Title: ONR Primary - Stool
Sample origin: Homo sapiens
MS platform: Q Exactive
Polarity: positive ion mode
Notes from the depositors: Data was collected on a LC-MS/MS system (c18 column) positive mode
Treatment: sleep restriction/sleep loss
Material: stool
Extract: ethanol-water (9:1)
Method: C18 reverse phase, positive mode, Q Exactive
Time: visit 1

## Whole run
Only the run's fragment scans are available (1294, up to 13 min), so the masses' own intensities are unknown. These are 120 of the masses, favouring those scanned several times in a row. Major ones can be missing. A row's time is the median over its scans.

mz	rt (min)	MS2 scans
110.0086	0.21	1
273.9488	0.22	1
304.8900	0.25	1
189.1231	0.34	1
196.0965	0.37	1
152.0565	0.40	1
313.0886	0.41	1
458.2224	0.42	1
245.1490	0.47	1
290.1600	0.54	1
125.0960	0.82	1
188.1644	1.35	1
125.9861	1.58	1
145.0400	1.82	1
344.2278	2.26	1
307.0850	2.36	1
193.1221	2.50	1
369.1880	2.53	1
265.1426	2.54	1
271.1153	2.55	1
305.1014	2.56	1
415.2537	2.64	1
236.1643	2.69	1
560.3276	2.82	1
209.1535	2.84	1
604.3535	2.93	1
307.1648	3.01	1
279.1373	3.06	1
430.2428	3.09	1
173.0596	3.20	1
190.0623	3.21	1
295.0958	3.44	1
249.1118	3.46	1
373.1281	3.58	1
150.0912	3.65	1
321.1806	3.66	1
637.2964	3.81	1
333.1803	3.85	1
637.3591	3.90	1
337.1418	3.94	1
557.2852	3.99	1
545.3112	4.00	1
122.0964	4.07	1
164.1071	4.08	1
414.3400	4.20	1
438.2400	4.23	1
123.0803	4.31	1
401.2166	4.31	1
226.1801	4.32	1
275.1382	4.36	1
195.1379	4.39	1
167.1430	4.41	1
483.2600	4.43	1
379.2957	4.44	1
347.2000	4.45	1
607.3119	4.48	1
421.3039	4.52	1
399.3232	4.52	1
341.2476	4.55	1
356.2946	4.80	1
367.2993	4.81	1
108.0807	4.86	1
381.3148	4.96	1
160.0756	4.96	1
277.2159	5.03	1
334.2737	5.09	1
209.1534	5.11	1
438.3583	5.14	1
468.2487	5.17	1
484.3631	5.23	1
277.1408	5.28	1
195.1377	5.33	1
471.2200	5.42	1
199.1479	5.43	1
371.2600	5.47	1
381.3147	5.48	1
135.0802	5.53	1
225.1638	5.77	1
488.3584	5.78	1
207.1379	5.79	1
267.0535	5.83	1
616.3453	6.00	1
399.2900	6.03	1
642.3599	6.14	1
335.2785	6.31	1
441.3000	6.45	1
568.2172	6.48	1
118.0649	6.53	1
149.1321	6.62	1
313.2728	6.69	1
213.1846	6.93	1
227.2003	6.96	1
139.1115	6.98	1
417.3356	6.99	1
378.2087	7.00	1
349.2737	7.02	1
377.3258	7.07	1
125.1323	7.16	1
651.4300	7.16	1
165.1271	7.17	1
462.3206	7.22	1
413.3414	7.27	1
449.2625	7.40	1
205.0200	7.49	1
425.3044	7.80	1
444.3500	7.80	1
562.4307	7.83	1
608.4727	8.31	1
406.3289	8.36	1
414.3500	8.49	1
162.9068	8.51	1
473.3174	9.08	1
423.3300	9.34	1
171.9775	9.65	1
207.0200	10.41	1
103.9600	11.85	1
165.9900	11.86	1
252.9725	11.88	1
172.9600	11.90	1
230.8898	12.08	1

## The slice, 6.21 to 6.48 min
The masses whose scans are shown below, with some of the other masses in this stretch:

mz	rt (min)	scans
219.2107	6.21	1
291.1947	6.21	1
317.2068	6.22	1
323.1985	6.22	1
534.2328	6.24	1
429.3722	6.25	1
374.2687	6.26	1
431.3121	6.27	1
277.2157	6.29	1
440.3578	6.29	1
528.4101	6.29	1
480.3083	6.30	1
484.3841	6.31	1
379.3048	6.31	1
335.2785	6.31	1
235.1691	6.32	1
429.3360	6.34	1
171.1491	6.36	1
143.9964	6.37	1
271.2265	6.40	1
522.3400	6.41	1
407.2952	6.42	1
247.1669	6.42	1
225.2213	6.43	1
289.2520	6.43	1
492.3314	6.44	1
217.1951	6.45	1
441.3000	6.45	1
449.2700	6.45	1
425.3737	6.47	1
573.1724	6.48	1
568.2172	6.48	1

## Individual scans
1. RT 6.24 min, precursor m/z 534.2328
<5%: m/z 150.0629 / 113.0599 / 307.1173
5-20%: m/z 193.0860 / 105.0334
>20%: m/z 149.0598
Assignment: Likely formula C27H32O10 ([M+NH4]+, ion C27H36NO10+). Confidence 0.97. Class: Benzene and substituted derivatives.
Peak assignments: 193.0860 C11H13O3+; 149.0598 C9H9O2+; 105.0334 C7H5O+
Ranked candidates for C27H32O10 [M+NH4]+: O=C(CCCC(=O)OCCOCCOC(=O)c1ccccc1)OCCOCCOC(=O)c1ccccc1 (in silico) 20%; none of these 80%

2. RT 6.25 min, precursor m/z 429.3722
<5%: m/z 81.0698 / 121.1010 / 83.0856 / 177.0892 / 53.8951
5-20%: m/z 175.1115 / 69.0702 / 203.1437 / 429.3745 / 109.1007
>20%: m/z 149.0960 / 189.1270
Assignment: The ion is C29H49O2+. Confidence 1.00. Class: Prenol lipids.
Peak assignments: 429.3745 C29H49O2+ precursor; 203.1437 C14H19O+; 189.1270 C13H17O+; 175.1115 C12H15O+; 149.0960 C10H13O+; 121.1010 C9H13+; 109.1007 C8H13+; 83.0856 C6H11+; 81.0698 C6H9+; 69.0702 C5H9+

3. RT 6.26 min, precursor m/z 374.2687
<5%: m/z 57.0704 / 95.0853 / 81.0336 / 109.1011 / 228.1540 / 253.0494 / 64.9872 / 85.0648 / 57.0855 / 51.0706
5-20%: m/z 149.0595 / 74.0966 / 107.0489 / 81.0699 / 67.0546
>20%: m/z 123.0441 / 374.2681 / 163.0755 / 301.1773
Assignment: Likely formula C23H35NO3 ([M+H]+, ion C23H36NO3+). Confidence 0.95. Class: Phenols.
Peak assignments: 374.2681 C23H36NO3+ precursor; 163.0755 C10H11O2+; 149.0595 C9H9O2+; 123.0441 C7H7O2+; 107.0489 C7H7O+; 95.0853 C7H11+; 81.0699 C6H9+; 81.0336 C5H5O+; 74.0966 C4H12N+; 67.0546 C5H7+; 57.0704 C4H9+
Ranked candidates for C23H35NO3 [M+H]+: CC(C)CNC(=O)C=CC=CCCCCCCCCc1ccc(O)c(O)c1 (in silico) 20%; none of these 80%

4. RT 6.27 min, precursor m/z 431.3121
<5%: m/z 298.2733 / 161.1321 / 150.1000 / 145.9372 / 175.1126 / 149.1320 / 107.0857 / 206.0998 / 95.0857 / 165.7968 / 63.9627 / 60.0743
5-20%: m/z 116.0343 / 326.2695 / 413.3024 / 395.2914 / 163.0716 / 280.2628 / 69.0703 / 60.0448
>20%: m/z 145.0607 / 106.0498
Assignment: Likely formula C22H42N2O6 ([M+H]+, ion C22H43N2O6+). Confidence 0.96.
Peak assignments: 413.3024 C22H41N2O5+ loss of H2O; 395.2914 C22H39N2O4+ loss of 2 H2O; 326.2695 C19H36NO3+; 298.2733 C18H36NO2+; 280.2628 C18H34NO+; 163.0716 C5H11N2O4+; 161.1321 C12H17+; 145.0607 C5H9N2O3+; 116.0343 C4H6NO3+; 106.0498 C3H8NO3+; 69.0703 C5H9+; 60.0448 C2H6NO+

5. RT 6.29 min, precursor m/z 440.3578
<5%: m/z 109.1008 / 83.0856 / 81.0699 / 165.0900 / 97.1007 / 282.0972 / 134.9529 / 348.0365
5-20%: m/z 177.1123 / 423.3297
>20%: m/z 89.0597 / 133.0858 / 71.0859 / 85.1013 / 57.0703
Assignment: Tentatively CCCCCCCCCCOCCOCCOCCOCCOCCOCCO or a related isomer (C22H46O7, [M+NH4]+). Confidence 0.62. Class: Organooxygen compounds.
Peak assignments: 177.1123 C8H17O4+; 165.0900 C10H13O2+; 133.0858 C6H13O3+; 109.1008 C8H13+; 89.0597 C4H9O2+; 85.1013 C6H13+; 83.0856 C6H11+; 81.0699 C6H9+; 71.0859 C5H11+; 57.0703 C4H9+

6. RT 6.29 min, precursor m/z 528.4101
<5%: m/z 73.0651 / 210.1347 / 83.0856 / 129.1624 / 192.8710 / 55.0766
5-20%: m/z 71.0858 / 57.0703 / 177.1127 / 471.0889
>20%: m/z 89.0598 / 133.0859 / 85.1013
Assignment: Tentatively CCCCCCCCCCOCCOCCOCCOCCOCCOCCOCCOCCO or a related isomer (C26H54O9, [M+NH4]+). Confidence 0.70.
Peak assignments: 177.1127 C8H17O4+; 133.0859 C6H13O3+; 89.0598 C4H9O2+; 85.1013 C6H13+; 83.0856 C6H11+; 73.0651 C4H9O+; 71.0858 C5H11+; 57.0703 C4H9+

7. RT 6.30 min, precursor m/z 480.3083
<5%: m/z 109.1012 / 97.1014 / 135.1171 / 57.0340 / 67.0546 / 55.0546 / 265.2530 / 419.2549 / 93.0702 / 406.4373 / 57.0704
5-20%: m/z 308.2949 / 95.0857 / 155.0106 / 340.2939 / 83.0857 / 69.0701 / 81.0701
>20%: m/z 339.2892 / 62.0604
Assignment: Fragments are those of a lysophosphatidylethanolamine. Mass fits LPE 18:1, C23H46NO7P, as [M+H]+. The chain is known only by its carbons and double bonds.
Peak assignments: 339.2892 C21H39O3+; 308.2949 C20H38NO+; 155.0106 C3H8O5P+; 109.1012 C8H13+; 97.1014 C7H13+; 95.0857 C7H11+; 83.0857 C6H11+; 81.0701 C6H9+; 69.0701 C5H9+; 62.0604 C2H8NO+

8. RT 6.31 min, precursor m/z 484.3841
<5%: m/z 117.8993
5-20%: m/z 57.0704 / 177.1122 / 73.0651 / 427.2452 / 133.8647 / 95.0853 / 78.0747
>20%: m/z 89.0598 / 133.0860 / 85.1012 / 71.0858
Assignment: Tentatively CCCCCCCCCCOCCOCCOCCOCCOCCOCCOCCO or a related isomer (C24H50O8, [M+NH4]+). Confidence 0.65. Class: Organooxygen compounds.
Peak assignments: 177.1122 C8H17O4+; 133.0860 C6H13O3+; 95.0853 C7H11+; 89.0598 C4H9O2+; 85.1012 C6H13+; 73.0651 C4H9O+; 71.0858 C5H11+; 57.0704 C4H9+

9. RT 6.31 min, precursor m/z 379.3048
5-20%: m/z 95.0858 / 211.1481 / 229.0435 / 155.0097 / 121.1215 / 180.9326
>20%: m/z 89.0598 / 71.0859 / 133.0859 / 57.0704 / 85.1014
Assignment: Tentatively 2-[2-[2-[2-(2-decoxyethoxy)ethoxy]ethoxy]ethoxy]ethanol, CCCCCCCCCCOCCOCCOCCOCCOCCO or a related isomer (C20H42O6, [M+H]+). Confidence 0.60. Class: Organooxygen compounds.
Peak assignments: 133.0859 C6H13O3+; 95.0858 C7H11+; 89.0598 C4H9O2+; 85.1014 C6H13+; 71.0859 C5H11+; 57.0704 C4H9+

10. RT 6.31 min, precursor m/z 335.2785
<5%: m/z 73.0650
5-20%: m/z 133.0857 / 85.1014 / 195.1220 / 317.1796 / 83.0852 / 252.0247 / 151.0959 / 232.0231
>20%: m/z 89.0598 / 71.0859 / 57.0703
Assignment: Tentatively 2-[2-[2-(2-decoxyethoxy)ethoxy]ethoxy]ethanol, CCCCCCCCCCOCCOCCOCCOCCO or a related isomer (C18H38O5, [M+H]+). Confidence 0.69.
Peak assignments: 195.1220 C8H19O5+; 151.0959 C6H15O4+; 85.1014 C6H13+; 83.0852 C6H11+; 73.0650 C4H9O+; 71.0859 C5H11+; 57.0703 C4H9+

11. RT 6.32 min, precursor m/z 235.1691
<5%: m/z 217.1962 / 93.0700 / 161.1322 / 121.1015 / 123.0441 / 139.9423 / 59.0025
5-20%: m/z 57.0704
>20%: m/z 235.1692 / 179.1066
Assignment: Likely 3,5-Ditert-butyl-4-hydroxybenzaldehyde, CC(C)(C)c1cc(C=O)cc(C(C)(C)C)c1O (C15H22O2, [M+H]+). Confidence 0.87.
Peak assignments: 235.1692 C15H23O2+ precursor; 179.1066 C11H15O2+ loss of C4H8; 161.1322 C12H17+ loss of C3H6O2; 123.0441 C7H7O2+; 121.1015 C9H13+; 93.0700 C7H9+; 57.0704 C4H9+
Ranked candidates for C15H22O2 [M+H]+: 3,5-Ditert-butyl-4-hydroxybenzaldehyde, CC(C)(C)c1cc(C=O)cc(C(C)(C)C)c1O 87%; 3,5-Di-tert-butylsalicylaldehyde, CC(C)(C)c1cc(C=O)c(O)c(C(C)(C)C)c1 6%; none of these 7%

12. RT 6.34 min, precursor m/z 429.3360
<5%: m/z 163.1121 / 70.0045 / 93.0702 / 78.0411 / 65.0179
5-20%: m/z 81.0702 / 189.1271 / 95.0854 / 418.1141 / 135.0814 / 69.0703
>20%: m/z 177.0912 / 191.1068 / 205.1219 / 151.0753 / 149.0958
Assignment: The ion is C28H45O3+. Confidence 0.99. Class: Prenol lipids.
Peak assignments: 205.1219 C13H17O2+; 191.1068 C12H15O2+; 189.1271 C13H17O+; 177.0912 C11H13O2+; 163.1121 C11H15O+; 151.0753 C9H11O2+; 149.0958 C10H13O+; 95.0854 C7H11+; 93.0702 C7H9+; 81.0702 C6H9+; 69.0703 C5H9+

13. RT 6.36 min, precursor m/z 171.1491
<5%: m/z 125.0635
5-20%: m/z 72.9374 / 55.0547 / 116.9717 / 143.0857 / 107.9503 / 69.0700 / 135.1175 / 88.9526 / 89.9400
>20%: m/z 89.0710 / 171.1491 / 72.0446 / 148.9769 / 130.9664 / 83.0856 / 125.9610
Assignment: [M+H]+ of C9H18N2O; best candidate, uncertain: 3-Cyclohexyl-1,1-dimethylurea, CN(C)C(=O)NC1CCCCC1. Confidence 0.59.
Peak assignments: 171.1491 C9H19N2O+ precursor; 89.0710 C3H9N2O+ loss of C6H10; 83.0856 C6H11+ loss of C3H8N2O; 72.0446 C3H6NO+ loss of C6H13N; 69.0700 C5H9+; 55.0547 C4H7+
Ranked candidates for C9H18N2O [M+H]+: 3-Cyclohexyl-1,1-dimethylurea, CN(C)C(=O)NC1CCCCC1 59%; none of these 41%

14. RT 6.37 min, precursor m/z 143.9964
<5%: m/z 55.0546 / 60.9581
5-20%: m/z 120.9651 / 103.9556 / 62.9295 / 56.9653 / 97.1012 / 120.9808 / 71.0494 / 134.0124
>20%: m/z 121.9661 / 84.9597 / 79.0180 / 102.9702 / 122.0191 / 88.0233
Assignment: Reads as inorganic or metal-containing ion. This scan alone may not settle the call. Confidence 0.78.

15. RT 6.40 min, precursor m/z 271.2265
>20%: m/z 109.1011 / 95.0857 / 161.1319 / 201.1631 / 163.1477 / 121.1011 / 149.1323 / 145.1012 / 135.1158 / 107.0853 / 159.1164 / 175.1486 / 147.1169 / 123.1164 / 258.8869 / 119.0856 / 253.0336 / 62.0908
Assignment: The ion is C16H31O3+. Confidence 0.98.
Peak assignments: 201.1631 C15H21+; 175.1486 C13H19+; 149.1323 C11H17+; 147.1169 C11H15+; 145.1012 C11H13+; 123.1164 C9H15+; 121.1011 C9H13+; 119.0856 C9H11+; 109.1011 C8H13+; 107.0853 C8H11+; 95.0857 C7H11+

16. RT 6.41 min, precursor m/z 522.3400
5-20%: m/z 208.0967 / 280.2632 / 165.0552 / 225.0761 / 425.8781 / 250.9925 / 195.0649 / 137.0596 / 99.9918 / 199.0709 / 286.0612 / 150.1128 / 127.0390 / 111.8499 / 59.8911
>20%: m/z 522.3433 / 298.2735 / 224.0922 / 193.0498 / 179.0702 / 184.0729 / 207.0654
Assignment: Small ions: 150.1128 C6H16NO3+, 127.0390 C6H7O3+. No formula scored well. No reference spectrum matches.

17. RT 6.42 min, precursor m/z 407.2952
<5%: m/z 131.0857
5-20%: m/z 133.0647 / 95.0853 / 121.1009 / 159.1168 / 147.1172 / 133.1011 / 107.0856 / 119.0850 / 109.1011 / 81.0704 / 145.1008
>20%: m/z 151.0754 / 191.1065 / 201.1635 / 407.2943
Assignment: C28H39O2+ fits the precursor's mass; [M+H]+ of C28H38O2. Structure not assigned.
Peak assignments: 407.2943 C28H39O2+ precursor; 201.1635 C15H21+; 191.1065 C12H15O2+; 159.1168 C12H15+; 151.0754 C9H11O2+; 147.1172 C11H15+; 145.1008 C11H13+; 133.1011 C10H13+; 133.0647 C9H9O+; 131.0857 C10H11+; 121.1009 C9H13+; 119.0850 C9H11+; 109.1011 C8H13+; 107.0856 C8H11+; 95.0853 C7H11+; 81.0704 C6H9+

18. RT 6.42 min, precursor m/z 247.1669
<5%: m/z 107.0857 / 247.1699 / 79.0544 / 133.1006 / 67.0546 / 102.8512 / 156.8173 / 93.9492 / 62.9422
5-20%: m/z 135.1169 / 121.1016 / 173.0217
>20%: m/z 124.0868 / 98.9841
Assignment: The ion is C12H19N6+. Confidence 0.98.
Peak assignments: 124.0868 C6H10N3+; 107.0857 C8H11+; 79.0544 C6H7+

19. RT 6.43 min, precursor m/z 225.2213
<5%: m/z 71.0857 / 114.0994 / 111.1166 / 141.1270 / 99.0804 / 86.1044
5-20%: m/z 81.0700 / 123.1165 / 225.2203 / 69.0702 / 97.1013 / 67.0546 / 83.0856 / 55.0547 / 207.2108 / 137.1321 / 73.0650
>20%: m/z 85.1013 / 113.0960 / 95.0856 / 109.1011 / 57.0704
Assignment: The ion is C15H29O+. Confidence 0.99.
Peak assignments: 225.2203 C15H29O+ precursor; 207.2108 C15H27+ loss of H2O; 137.1321 C10H17+ loss of C5H12O; 123.1165 C9H15+; 113.0960 C7H13O+; 109.1011 C8H13+; 97.1013 C7H13+; 95.0856 C7H11+; 85.1013 C6H13+; 83.0856 C6H11+; 81.0700 C6H9+; 73.0650 C4H9O+; 69.0702 C5H9+; 67.0546 C5H7+; 57.0704 C4H9+; 55.0547 C4H7+

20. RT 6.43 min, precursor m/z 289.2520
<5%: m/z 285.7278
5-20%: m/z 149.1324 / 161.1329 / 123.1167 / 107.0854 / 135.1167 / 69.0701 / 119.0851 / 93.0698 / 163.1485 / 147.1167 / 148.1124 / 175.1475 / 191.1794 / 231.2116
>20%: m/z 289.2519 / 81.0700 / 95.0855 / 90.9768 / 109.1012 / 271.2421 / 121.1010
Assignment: The ion is C20H33O+. Confidence 1.00.
Peak assignments: 289.2519 C20H33O+ precursor; 271.2421 C20H31+ loss of H2O; 231.2116 C17H27+ loss of C3H6O; 191.1794 C14H23+ loss of C6H10O; 175.1475 C13H19+; 163.1485 C12H19+; 161.1329 C12H17+; 149.1324 C11H17+; 147.1167 C11H15+; 135.1167 C10H15+; 123.1167 C9H15+; 121.1010 C9H13+; 119.0851 C9H11+; 109.1012 C8H13+; 107.0854 C8H11+; 95.0855 C7H11+; 93.0698 C7H9+; 81.0700 C6H9+; 69.0701 C5H9+

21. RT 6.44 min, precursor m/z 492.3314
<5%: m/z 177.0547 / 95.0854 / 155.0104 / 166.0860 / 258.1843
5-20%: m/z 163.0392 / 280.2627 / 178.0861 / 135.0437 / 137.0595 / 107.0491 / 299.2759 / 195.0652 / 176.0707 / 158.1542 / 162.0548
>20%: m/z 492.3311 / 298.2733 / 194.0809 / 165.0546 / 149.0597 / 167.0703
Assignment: Ion formula probably C28H46NO6+. Confidence 0.76.
Peak assignments: 492.3311 C28H46NO6+ precursor; 298.2733 C18H36NO2+; 280.2627 C18H34NO+; 258.1843 C17H24NO+; 195.0652 C10H11O4+; 194.0809 C10H12NO3+; 178.0861 C10H12NO2+; 177.0547 C10H9O3+; 176.0707 C10H10NO2+; 167.0703 C9H11O3+; 166.0860 C9H12NO2+; 165.0546 C9H9O3+; 163.0392 C9H7O3+; 162.0548 C9H8NO2+; 158.1542 C9H20NO+; 149.0597 C9H9O2+; 137.0595 C8H9O2+; 135.0437 C8H7O2+; 107.0491 C7H7O+; 95.0854 C7H11+

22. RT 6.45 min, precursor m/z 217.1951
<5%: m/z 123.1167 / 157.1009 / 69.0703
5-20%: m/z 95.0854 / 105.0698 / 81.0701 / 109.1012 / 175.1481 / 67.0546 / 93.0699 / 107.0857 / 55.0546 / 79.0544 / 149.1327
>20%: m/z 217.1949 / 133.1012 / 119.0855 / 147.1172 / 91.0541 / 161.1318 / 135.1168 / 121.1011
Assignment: The ion is C16H25+. Confidence 0.99.
Peak assignments: 217.1949 C16H25+ precursor; 175.1481 C13H19+ loss of C3H6; 161.1318 C12H17+ loss of C4H8; 149.1327 C11H17+ loss of C5H8; 147.1172 C11H15+ loss of C5H10; 135.1168 C10H15+ loss of C6H10; 133.1012 C10H13+ loss of C6H12; 123.1167 C9H15+ loss of C7H10; 121.1011 C9H13+ loss of C7H12; 119.0855 C9H11+ loss of C7H14; 109.1012 C8H13+; 107.0857 C8H11+; 105.0698 C8H9+; 95.0854 C7H11+; 93.0699 C7H9+; 91.0541 C7H7+; 81.0701 C6H9+; 79.0544 C6H7+; 69.0703 C5H9+; 67.0546 C5H7+; 55.0546 C4H7+

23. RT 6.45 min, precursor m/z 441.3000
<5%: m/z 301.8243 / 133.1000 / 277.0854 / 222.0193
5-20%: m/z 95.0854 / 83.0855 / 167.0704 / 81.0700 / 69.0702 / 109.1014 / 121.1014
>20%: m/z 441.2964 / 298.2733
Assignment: Small ions: 167.0704 C9H11O3+, 121.1014 C9H13+, 109.1014 C8H13+, 95.0854 C7H11+, 83.0855 C6H11+, 81.0700 C6H9+, 69.0702 C5H9+. No formula scored well. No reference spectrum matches.

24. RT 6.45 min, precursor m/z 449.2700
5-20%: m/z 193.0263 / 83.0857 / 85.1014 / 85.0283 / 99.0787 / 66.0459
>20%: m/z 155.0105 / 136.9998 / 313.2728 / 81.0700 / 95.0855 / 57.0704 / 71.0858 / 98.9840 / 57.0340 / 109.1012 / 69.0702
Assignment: Small ions: 109.1012 C8H13+, 95.0855 C7H11+, 85.1014 C6H13+, 85.0283 C4H5O2+, 83.0857 C6H11+, 81.0700 C6H9+, 71.0858 C5H11+, 69.0702 C5H9+, 57.0704 C4H9+, 57.0340 C3H5O+. No formula scored well. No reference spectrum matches.

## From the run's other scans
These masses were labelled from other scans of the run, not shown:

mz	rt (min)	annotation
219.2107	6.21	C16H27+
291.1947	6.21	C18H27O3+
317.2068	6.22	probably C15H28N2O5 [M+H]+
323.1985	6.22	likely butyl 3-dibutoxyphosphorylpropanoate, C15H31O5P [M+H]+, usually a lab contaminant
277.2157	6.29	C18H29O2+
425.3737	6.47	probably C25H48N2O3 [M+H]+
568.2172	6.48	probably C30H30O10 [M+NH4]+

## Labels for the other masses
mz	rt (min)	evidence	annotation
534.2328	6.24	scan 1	probably C27H32O10 [M+NH4]+
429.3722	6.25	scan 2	C29H49O2+
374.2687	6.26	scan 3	probably C23H35NO3 [M+H]+
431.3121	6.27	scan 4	probably C22H42N2O6 [M+H]+
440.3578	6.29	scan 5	tentatively CCCCCCCCCCOCCOCCOCCOCCOCCOCCO or an isomer, C22H46O7 [M+NH4]+, usually a lab contaminant
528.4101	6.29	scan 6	tentatively CCCCCCCCCCOCCOCCOCCOCCOCCOCCOCCOCCO or an isomer, C26H54O9 [M+NH4]+, usually a lab contaminant
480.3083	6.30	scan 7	LPE 18:1, C23H46NO7P [M+H]+
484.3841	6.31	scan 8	tentatively CCCCCCCCCCOCCOCCOCCOCCOCCOCCOCCO or an isomer, C24H50O8 [M+NH4]+, usually a lab contaminant
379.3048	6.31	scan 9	tentatively 2-[2-[2-[2-(2-decoxyethoxy)ethoxy]ethoxy]ethoxy]ethanol or an isomer, C20H42O6 [M+H]+, usually a lab contaminant
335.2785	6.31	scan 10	tentatively 2-[2-[2-(2-decoxyethoxy)ethoxy]ethoxy]ethanol or an isomer, C18H38O5 [M+H]+, usually a lab contaminant
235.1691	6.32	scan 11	likely 3,5-Ditert-butyl-4-hydroxybenzaldehyde, C15H22O2 [M+H]+, usually a lab contaminant
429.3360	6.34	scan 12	C28H45O3+
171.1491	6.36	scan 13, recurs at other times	tentatively 3-Cyclohexyl-1,1-dimethylurea, C9H18N2O [M+H]+ (perhaps background, or a peak's tail)
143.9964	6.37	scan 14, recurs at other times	probably an inorganic or metal-containing ion (perhaps background, or a peak's tail)
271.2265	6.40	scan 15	C16H31O3+
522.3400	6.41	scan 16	unknown
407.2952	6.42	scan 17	probably C28H38O2 [M+H]+
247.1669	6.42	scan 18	C12H19N6+
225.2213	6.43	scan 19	C15H29O+
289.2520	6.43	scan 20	C20H33O+
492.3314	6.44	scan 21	tentatively C28H46NO6+
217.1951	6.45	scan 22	C16H25+
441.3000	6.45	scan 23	unknown
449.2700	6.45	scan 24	unknown
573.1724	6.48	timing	probably [M+Na]+ of the molecule that gives 568.2172 (C30H30O10)

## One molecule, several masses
- At 6.48 min, 2 masses probably come from one molecule, C30H30O10: 568.2172 [M+NH4]+ and 573.1724 [M+Na]+.